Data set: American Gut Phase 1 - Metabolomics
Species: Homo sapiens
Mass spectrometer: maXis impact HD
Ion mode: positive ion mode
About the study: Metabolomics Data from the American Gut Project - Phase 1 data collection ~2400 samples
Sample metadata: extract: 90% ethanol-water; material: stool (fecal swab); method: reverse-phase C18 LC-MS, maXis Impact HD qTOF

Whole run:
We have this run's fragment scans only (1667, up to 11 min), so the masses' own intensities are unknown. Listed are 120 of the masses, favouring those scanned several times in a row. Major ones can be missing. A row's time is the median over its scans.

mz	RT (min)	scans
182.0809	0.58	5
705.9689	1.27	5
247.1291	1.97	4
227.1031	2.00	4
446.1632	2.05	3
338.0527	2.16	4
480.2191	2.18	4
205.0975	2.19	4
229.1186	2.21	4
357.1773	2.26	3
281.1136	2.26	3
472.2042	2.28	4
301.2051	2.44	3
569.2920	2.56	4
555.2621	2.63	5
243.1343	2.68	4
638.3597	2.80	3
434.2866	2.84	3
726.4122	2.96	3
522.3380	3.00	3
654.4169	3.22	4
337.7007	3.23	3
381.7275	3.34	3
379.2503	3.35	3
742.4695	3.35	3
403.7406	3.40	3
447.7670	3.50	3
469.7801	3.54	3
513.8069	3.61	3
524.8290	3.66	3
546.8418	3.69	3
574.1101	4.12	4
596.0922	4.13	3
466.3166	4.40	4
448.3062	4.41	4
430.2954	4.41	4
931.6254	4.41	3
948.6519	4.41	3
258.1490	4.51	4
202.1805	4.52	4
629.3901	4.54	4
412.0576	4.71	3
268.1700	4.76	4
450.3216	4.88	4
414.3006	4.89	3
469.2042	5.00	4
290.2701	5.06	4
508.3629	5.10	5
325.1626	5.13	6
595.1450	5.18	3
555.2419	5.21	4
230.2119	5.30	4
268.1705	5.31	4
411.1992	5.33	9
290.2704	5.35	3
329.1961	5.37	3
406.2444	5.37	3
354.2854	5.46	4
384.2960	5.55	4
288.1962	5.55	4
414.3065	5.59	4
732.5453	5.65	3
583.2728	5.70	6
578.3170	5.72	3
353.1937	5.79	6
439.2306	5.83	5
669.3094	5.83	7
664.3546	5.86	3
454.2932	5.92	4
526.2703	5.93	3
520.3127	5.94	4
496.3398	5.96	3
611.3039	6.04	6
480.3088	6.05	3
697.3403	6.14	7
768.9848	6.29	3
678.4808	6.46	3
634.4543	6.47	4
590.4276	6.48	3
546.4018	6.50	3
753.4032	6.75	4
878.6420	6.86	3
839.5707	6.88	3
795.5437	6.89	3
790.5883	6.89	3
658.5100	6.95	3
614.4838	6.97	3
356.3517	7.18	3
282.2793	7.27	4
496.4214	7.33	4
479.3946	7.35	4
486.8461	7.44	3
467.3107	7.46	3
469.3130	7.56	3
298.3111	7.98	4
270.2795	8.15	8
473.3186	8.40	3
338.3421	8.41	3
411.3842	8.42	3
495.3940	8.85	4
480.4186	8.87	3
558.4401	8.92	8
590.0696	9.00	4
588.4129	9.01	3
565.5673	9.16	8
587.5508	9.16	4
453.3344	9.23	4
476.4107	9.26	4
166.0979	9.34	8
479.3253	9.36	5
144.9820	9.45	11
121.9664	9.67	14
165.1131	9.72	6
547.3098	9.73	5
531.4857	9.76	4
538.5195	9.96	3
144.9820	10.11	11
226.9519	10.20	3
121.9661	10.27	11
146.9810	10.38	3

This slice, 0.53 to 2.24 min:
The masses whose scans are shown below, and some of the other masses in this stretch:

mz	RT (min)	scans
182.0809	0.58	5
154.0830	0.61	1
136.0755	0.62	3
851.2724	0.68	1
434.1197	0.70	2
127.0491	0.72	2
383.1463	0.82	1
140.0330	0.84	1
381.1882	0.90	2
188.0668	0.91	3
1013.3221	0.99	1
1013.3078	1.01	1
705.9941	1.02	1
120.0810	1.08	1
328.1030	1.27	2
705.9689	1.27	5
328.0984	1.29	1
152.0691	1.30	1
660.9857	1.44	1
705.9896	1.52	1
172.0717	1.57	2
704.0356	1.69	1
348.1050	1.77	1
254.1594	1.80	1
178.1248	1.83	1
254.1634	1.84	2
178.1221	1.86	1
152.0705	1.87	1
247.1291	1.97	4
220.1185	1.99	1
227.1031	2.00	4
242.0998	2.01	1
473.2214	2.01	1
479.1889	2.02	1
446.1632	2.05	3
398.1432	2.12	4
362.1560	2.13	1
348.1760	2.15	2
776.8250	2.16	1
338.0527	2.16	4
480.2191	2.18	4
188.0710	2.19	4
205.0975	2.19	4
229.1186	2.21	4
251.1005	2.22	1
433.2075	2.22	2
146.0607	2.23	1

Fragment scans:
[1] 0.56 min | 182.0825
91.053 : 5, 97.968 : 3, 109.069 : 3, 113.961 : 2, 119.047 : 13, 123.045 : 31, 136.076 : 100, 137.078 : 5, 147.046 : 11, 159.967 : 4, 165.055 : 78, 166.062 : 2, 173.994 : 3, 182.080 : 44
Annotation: Precursor loses NH3 to 165.055, H2O + NH3 to 147.046. Fragments with one fitting formula: 123.045 C7H7O2+.

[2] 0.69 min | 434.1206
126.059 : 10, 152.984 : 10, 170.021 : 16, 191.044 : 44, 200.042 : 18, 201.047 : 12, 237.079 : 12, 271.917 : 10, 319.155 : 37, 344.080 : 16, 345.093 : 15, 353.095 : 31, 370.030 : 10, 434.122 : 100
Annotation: No confident match or formula.

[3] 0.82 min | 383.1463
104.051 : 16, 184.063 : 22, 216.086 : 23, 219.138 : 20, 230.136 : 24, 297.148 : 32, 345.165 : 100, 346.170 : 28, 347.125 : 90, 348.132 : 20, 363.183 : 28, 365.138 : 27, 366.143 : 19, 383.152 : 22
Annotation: Ion formula probably C20H24NaO6+. Some main peaks are unassigned, so the spectrum may be mixed.

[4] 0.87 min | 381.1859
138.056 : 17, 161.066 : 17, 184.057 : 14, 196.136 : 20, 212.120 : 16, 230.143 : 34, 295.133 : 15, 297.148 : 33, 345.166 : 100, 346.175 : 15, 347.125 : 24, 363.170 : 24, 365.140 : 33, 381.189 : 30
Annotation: Ion formula C15H29N2O9+; adduct and structure open. This scan alone may not settle the call.

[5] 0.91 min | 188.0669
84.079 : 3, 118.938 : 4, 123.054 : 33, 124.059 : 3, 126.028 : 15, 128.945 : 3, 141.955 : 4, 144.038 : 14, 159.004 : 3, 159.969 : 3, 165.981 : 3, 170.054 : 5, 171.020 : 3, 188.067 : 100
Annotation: Ion formula probably C6H10N3O4+.

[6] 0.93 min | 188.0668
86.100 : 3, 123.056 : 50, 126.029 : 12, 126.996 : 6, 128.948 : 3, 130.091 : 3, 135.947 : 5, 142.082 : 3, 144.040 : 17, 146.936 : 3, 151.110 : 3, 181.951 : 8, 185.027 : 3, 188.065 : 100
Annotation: Ion formula probably C6H10N3O4+.

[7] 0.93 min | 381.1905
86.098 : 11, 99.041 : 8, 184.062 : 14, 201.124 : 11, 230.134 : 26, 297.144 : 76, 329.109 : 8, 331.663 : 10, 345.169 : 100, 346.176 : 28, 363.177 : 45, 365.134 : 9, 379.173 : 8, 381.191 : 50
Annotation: Ion formula C20H29O7+; adduct and structure open.

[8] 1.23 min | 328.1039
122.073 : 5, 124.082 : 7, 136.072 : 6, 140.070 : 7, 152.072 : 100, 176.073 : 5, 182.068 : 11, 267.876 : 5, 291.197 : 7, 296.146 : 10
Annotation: Ion formula C14H18NO8+; adduct and structure open. This scan alone may not settle the call.

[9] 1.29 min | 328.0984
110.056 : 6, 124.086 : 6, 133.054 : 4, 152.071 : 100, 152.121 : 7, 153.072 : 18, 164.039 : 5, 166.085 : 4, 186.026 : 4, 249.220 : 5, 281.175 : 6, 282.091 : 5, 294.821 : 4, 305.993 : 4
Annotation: Fragments with one fitting formula: 152.071 C8H10NO2+, 124.086 C6H10N3+.

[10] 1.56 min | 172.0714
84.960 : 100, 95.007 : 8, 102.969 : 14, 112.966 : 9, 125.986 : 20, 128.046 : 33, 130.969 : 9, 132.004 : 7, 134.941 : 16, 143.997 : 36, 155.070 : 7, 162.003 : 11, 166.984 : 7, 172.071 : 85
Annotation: Ion formula C6H10N3O3+; adduct and structure open. This scan alone may not settle the call. Some main peaks are unassigned, so the spectrum may be mixed.

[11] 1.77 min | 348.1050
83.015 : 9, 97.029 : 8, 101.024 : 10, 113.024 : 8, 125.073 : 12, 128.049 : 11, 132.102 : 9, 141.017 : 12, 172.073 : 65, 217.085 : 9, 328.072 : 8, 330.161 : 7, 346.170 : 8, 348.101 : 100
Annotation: Precursor loses C6H8O6 to 172.073. Fragments with one fitting formula: 132.102 C6H14NO2+, 128.049 C9H6N+, 101.024 C4H5O3+, 97.029 C5H5O2+.

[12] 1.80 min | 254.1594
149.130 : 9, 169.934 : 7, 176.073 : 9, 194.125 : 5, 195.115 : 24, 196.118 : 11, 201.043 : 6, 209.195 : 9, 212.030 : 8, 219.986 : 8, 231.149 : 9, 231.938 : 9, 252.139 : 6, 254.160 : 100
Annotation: Ion formula probably C11H20N5O2+. This scan alone may not settle the call.

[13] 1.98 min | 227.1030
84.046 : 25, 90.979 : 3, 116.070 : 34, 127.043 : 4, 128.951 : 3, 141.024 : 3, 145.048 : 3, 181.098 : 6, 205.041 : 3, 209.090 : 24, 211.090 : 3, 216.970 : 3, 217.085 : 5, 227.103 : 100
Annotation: [M+H]+ of C10H14N2O4; a weak lead is PyroGlu-Pro, O=C1CCC(C(=O)N2CCCC2C(=O)O)N1 or something close to it. Class: Carboxylic acids and derivatives. This scan alone may not settle the call.
Possible structures for C10H14N2O4 [M+H]+ (probability):
- PyroGlu-Pro, O=C1CCC(C(=O)N2CCCC2C(=O)O)N1 0.18
- CC1=NC(C(=O)N2CCCC2C(=O)O)CO1 0.05
- something else 0.77
Peak formulas, by exact mass:
- 227.103 = precursor
- 209.090 = C10H13N2O3+ (H2O lost)
- 181.098 = C9H13N2O2+ (CH2O2 lost)
- 116.070 = C5H10NO2+ (C5H5NO2 lost)

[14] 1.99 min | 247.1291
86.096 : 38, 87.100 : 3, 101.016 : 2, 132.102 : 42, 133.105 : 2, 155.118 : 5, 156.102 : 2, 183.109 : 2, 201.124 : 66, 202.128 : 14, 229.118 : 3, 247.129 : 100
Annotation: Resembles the [M+H]+ spectrum of Serylleucine (CC(C)CC(NC(=O)C(N)CO)C(=O)O, m/z 219.1339); the precursor differs by +CO. Likely C10H18N2O5, observed as [M+H]+. Treat the relationship as a lead only.
Peak formulas, by exact mass:
- 247.129 = precursor
- 229.118 = C10H17N2O4+ (H2O lost)
- 201.124 = C9H17N2O3+ (CH2O2 lost)
- 155.118 = C8H15N2O+ (C2H4O4 lost)
- 132.102 = C6H14NO2+ (C4H5NO3 lost)
- 86.096 = C5H12N+ (C5H7NO5 lost)

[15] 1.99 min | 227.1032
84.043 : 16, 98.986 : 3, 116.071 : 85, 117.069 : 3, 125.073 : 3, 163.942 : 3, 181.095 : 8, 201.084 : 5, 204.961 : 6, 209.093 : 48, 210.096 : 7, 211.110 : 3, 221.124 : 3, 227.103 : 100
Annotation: [M+H]+ of C10H14N2O4; a weak lead is PyroGlu-Pro, O=C1CCC(C(=O)N2CCCC2C(=O)O)N1 or something close to it. Class: Carboxylic acids and derivatives. This scan alone may not settle the call.
Possible structures for C10H14N2O4 [M+H]+ (probability):
- PyroGlu-Pro, O=C1CCC(C(=O)N2CCCC2C(=O)O)N1 0.18
- CC1=NC(C(=O)N2CCCC2C(=O)O)CO1 0.05
- something else 0.77
Peak formulas, by exact mass:
- 227.103 = precursor
- 209.093 = C10H13N2O3+ (H2O lost)
- 116.071 = C5H10NO2+ (C5H5NO2 lost)
- 84.043 = C4H6NO+ (C6H9NO3 lost)

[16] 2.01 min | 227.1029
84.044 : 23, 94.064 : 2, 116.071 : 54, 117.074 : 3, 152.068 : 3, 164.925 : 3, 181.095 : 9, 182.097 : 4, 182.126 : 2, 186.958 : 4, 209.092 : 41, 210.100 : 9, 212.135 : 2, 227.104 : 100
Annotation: [M+H]+ of C10H14N2O4; a weak lead is PyroGlu-Pro, O=C1CCC(C(=O)N2CCCC2C(=O)O)N1 or something close to it. Class: Carboxylic acids and derivatives. This scan alone may not settle the call.
Possible structures for C10H14N2O4 [M+H]+ (probability):
- PyroGlu-Pro, O=C1CCC(C(=O)N2CCCC2C(=O)O)N1 0.18
- CC1=NC(C(=O)N2CCCC2C(=O)O)CO1 0.05
- something else 0.77
Peak formulas, by exact mass:
- 227.104 = precursor
- 210.100 = C10H14N2O3+•
- 209.092 = C10H13N2O3+ (H2O lost)
- 116.071 = C5H10NO2+ (C5H5NO2 lost)
- 94.064 = C6H8N+ (C4H7NO4 lost)
- 84.044 = C4H6NO+ (C6H9NO3 lost)

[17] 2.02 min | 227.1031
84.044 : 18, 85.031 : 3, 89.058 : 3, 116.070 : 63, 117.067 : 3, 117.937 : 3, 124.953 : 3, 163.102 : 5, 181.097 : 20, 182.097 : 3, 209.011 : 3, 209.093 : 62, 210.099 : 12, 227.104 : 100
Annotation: [M+H]+ of C10H14N2O4. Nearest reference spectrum PyroGlu-Pro, OC(=O)C1CCCN1C(=O)C1CCC(=O)N1; the fit is partial, so an isomer is as likely. Class: Organic acids and derivatives / Carboxylic acids and derivatives.
Peak formulas, by exact mass:
- 227.104 = precursor
- 209.093 = C10H13N2O3+ (H2O lost)
- 181.097 = C9H13N2O2+ (CH2O2 lost)
- 116.070 = C5H10NO2+ (C5H5NO2 lost)
- 84.044 = C4H6NO+ (C6H9NO3 lost)

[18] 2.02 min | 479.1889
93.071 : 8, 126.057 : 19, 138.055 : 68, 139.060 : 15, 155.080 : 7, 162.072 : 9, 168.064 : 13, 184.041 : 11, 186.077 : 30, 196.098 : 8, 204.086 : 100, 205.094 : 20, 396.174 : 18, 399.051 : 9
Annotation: Ion C19H31N2O12+, likely [M+H]+ of C19H30N2O12; structure open.
Possible structures (probability):
- (NAG)(NAM)-None, CC(=O)NC1C(OC2C(CO)OC(O)C(NC(C)=O)C2OC(C)C(=O)O)OC(CO)C(O)C1O as [M+H-H2O]+ 0.17
- (NAG)(anNAM)-None, CC(=O)NC1C(OC2C3COC(O3)C(NC(C)=O)C2OC(C)C(=O)O)OC(CO)C(O)C1O as [M+H]+ 0.06
- something else 0.77
Peak formulas, by exact mass:
- 204.086 = C8H14NO5+
- 186.077 = C8H12NO4+
- 138.055 = C7H8NO2+

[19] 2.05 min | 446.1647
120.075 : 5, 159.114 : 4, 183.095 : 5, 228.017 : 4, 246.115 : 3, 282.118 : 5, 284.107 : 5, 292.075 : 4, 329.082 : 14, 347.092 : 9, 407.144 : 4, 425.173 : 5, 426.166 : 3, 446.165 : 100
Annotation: Unassigned.

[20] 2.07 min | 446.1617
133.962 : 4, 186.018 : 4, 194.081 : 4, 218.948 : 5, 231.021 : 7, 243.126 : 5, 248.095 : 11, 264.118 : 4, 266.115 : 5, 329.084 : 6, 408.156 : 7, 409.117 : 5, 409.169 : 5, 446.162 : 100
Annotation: No confident match or formula.

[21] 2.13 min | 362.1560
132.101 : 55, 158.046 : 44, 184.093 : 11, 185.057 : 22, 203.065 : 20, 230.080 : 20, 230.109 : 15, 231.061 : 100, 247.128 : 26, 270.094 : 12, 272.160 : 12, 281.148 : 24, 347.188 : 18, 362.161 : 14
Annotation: Ion formula probably C14H24N3O8+.
Possible structures for C14H23N3O8 [M+H]+ (probability):
- Asp-Asp-Ile, CCC(C)C(NC(=O)C(CC(=O)O)NC(=O)C(N)CC(=O)O)C(=O)O 0.12
- Asp-Asp-Leu, CC(C)CC(NC(=O)C(CC(=O)O)NC(=O)C(N)CC(=O)O)C(=O)O 0.09
- CCC(C)C(NC(=O)C(CC(C(=O)O)C(=O)O)NC(=O)CN)C(=O)O (in silico) 0.04
- something else 0.75
Peak formulas, by exact mass:
- 272.160 = C12H22N3O4+ (C2H2O4 lost)
- 270.094 = C7H16N3O8+ (C7H8 lost)
- 247.128 = C10H19N2O5+ (C4H5NO3 lost)
- 231.061 = C8H11N2O6+ (C6H13NO2 lost)
- 230.080 = C13H12NO3+
- 203.065 = C7H11N2O5+ (C7H13NO3 lost)
- 185.057 = C10H7N3O+•
- 184.093 = C4H14N3O5+ (C10H10O3 lost)
- 132.101 = C6H14NO2+

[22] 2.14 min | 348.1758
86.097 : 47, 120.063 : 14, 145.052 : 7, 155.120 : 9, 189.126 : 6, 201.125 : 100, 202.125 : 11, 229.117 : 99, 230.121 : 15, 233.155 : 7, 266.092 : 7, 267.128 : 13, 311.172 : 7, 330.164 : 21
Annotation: Ion formula probably C14H26N3O7+.
Possible structures for C14H25N3O7 [M+H]+ (probability):
- Ile-Asp-Thr, CCC(C)C(N)C(=O)NC(CC(=O)O)C(=O)NC(C(=O)O)C(C)O 0.14
- Asp-Ile-Thr, CCC(C)C(NC(=O)C(N)CC(=O)O)C(=O)NC(C(=O)O)C(C)O 0.09
- Asp-Leu-Thr, CC(C)CC(NC(=O)C(N)CC(=O)O)C(=O)NC(C(=O)O)C(C)O 0.07
- something else 0.70
Peak formulas, by exact mass:
- 330.164 = C14H24N3O6+ (H2O lost)
- 229.117 = C10H17N2O4+ (C4H9NO3 lost)
- 201.125 = C12H15N3+•
- 189.126 = C13H17O+
- 86.097 = C5H12N+

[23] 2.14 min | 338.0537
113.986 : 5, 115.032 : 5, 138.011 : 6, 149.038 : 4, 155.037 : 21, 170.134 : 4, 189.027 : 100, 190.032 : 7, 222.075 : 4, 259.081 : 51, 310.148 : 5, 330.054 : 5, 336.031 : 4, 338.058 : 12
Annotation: Tentatively famotidine, NC(N)=Nc1nc(CSCCC(N)=NS(N)(=O)=O)cs1 (C8H15N7O2S3, [M+H]+). Class: Azoles. This scan alone may not settle the call.
Possible structures for C8H15N7O2S3 [M+H]+ (probability):
- famotidine, NC(N)=Nc1nc(CSCCC(N)=NS(N)(=O)=O)cs1 0.52
- NOS(=O)N=C(N)CCSCc1csc(N=C(N)N)n1 0.03
- something else 0.45
Peak formulas, by exact mass:
- 138.011 = C5H4N3S+
- 115.032 = C4H7N2S+

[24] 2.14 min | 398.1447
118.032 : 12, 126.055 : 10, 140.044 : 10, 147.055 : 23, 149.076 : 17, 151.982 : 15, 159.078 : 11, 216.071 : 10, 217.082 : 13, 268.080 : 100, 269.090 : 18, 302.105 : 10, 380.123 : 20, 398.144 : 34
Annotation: No confident match or formula.

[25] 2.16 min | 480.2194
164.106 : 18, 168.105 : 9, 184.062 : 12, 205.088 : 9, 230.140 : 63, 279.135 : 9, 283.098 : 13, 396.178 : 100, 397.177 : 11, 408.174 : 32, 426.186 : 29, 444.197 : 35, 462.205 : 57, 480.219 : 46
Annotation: Ion C19H34N3O11+, likely [M+H]+ of C19H33N3O11; structure open.
Possible structures for C19H33N3O11 [M+H]+ (probability):
- CC(C)CC(NCC(=O)C(O)C(O)C(O)CO)C(=O)NC(CC(=O)O)C(=O)NC(C)C(=O)O (in silico) 0.12
- something else 0.88
Peak formulas, by exact mass:
- 480.219 = precursor
- 462.205 = C19H32N3O10+ (H2O lost)
- 444.197 = C19H30N3O9+ (2 H2O lost)
- 426.186 = C19H28N3O8+ (3 H2O lost)
- 408.174 = C19H26N3O7+
- 396.178 = C18H26N3O7+
- 230.140 = C14H18N2O+•
- 184.062 = C11H8N2O+•
- 164.106 = C10H14NO+

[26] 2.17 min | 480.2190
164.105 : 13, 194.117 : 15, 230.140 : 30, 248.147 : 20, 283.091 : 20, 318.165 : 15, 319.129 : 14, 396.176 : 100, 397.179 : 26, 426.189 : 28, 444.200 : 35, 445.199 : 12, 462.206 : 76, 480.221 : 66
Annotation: Ion C19H34N3O11+, likely [M+H]+ of C19H33N3O11; structure open.
Possible structures for C19H33N3O11 [M+H]+ (probability):
- CC(C)CC(NCC(=O)C(O)C(O)C(O)CO)C(=O)NC(CC(=O)O)C(=O)NC(C)C(=O)O (in silico) 0.12
- something else 0.88
Peak formulas, by exact mass:
- 480.221 = precursor
- 462.206 = C19H32N3O10+ (H2O lost)
- 426.189 = C19H28N3O8+ (3 H2O lost)
- 396.176 = C18H26N3O7+
- 319.129 = C16H19N2O5+
- 318.165 = C13H24N3O6+ (C6H10O5 lost)
- 230.140 = C11H20NO4+
- 194.117 = C11H16NO2+

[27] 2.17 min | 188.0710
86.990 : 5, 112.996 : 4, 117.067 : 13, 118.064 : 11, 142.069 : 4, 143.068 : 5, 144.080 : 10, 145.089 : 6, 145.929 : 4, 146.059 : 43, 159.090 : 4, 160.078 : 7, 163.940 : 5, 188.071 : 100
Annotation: Ion formula C11H10NO2+; adduct and structure open.

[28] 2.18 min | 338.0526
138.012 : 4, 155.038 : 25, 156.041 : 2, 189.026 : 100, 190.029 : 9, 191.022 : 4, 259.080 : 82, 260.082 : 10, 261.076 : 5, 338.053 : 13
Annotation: Best structure, with high confidence: famotidine, NC(N)=Nc1nc(CSCCC(N)=NS(N)(=O)=O)cs1 (C8H15N7O2S3, [M+H]+). Class: Azoles.
Possible structures for C8H15N7O2S3 [M+H]+ (probability):
- famotidine, NC(N)=Nc1nc(CSCCC(N)=NS(N)(=O)=O)cs1 0.94
- something else 0.06
Peak formulas, by exact mass:
- 338.053 = precursor
- 259.080 = C8H15N6S2+ (HNO2S lost)
- 189.026 = C5H9N4S2+ (C3H7N3O2S lost)
- 155.038 = C5H7N4S+ (C3H9N3O2S2 lost)

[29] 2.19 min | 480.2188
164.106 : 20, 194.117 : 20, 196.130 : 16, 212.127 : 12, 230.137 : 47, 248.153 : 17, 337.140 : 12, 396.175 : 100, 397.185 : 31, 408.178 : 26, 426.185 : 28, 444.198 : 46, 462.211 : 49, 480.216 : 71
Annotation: Ion C19H34N3O11+, likely [M+H]+ of C19H33N3O11; structure open.
Possible structures for C19H33N3O11 [M+H]+ (probability):
- CC(C)CC(NCC(=O)C(O)C(O)C(O)CO)C(=O)NC(CC(=O)O)C(=O)NC(C)C(=O)O (in silico) 0.12
- something else 0.88
Peak formulas, by exact mass:
- 480.216 = precursor
- 444.198 = C19H30N3O9+ (2 H2O lost)
- 426.185 = C19H28N3O8+ (3 H2O lost)
- 408.178 = C19H26N3O7+
- 397.185 = C18H27N3O7+•
- 396.175 = C18H26N3O7+
- 337.140 = C16H21N2O6+
- 230.137 = C11H20NO4+
- 212.127 = C11H18NO3+
- 196.130 = C6H18N3O4+
- 194.117 = C11H16NO2+
- 164.106 = C10H14NO+

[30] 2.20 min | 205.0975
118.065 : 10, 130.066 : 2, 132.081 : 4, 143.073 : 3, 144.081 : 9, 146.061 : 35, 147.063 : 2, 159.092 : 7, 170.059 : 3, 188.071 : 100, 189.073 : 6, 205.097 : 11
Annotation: Level 2: Tryptophan | C11H12N2O2 | [M+H]+ | NC(Cc1c[nH]c2ccccc12)C(=O)O Could also be O=C(O)CNCc1c[nH]c2ccccc12. Belongs to Organoheterocyclic compounds > Indoles and derivatives.
Peak formulas, by exact mass:
- 205.097 = precursor
- 188.071 = C11H10NO2+ (NH3 lost)
- 159.092 = C10H11N2+ (CH2O2 lost)
- 144.081 = C10H10N+ (CH3NO2 lost)
- 132.081 = C9H10N+ (C2H3NO2 lost)
- 130.066 = C9H8N+ (C2H5NO2 lost)
- 118.065 = C8H8N+ (C3H5NO2 lost)

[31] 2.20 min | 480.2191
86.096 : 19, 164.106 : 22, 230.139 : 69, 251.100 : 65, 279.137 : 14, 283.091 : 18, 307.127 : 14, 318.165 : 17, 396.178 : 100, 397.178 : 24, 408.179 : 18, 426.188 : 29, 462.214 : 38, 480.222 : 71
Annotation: Precursor loses 3 H2O to 426.188, C6H10O5 to 318.165. Fragments with one fitting formula: 86.096 C5H12N+. Commonly read as 86.096 (leucine or isoleucine immonium), though other structures fit.

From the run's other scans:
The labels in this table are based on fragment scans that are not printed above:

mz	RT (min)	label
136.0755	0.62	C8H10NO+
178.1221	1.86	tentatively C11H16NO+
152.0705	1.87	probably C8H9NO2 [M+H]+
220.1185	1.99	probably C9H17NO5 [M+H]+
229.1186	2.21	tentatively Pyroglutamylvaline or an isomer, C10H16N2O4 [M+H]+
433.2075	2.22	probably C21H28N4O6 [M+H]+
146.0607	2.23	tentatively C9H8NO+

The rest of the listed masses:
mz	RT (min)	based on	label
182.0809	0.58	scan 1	no label
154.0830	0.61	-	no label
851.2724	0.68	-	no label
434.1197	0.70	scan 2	no label
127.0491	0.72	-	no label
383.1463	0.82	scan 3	tentatively C20H24NaO6+ (the spectrum may be mixed)
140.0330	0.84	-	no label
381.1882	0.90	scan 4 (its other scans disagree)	probably C15H29N2O9+
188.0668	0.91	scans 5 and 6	tentatively C6H10N3O4+
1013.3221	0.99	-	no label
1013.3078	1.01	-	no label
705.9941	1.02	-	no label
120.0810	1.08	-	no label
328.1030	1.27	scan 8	probably C14H18NO8+
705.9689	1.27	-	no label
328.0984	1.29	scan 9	no label
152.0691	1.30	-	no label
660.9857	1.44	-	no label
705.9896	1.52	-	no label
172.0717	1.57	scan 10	probably C6H10N3O3+ (the spectrum may be mixed)
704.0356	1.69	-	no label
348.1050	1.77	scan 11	no label
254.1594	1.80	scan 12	tentatively C11H20N5O2+
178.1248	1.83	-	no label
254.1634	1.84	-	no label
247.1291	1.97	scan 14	probably C10H18N2O5 [M+H]+
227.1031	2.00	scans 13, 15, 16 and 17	tentatively PyroGlu-Pro or an isomer, C10H14N2O4 [M+H]+
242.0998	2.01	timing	probably [M+Na]+ of the molecule that gives 220.1185 (C9H17NO5)
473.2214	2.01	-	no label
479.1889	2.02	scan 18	probably C19H30N2O12 [M+H]+
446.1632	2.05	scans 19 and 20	no label
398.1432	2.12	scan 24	no label
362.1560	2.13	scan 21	tentatively C14H24N3O8+
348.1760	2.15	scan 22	tentatively C14H26N3O7+
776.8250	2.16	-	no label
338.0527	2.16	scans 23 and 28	famotidine, C8H15N7O2S3 [M+H]+
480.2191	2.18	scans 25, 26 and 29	probably C19H33N3O11 [M+H]+
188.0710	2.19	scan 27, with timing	probably [M+H-NH3]+ of the molecule that gives 205.0975 (putatively Tryptophan or an isomer)
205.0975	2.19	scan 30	putatively Tryptophan or an isomer, C11H12N2O2 [M+H]+
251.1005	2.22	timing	probably [M+Na]+ of the molecule that gives 229.1186 (tentatively Pyroglutamylvaline or an isomer)

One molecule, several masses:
- At 1.99 min, 2 masses probably come from one molecule, C9H17NO5: 220.1185 [M+H]+ and 242.0998 [M+Na]+.
- At 2.19 min, 2 masses probably come from one molecule, putatively Tryptophan or an isomer (C11H12N2O2): 205.0975 [M+H]+ and 188.0710 [M+H-NH3]+.
- At 2.21 min, 2 masses probably come from one molecule, tentatively Pyroglutamylvaline or an isomer (C10H16N2O4): 229.1186 [M+H]+ and 251.1005 [M+Na]+.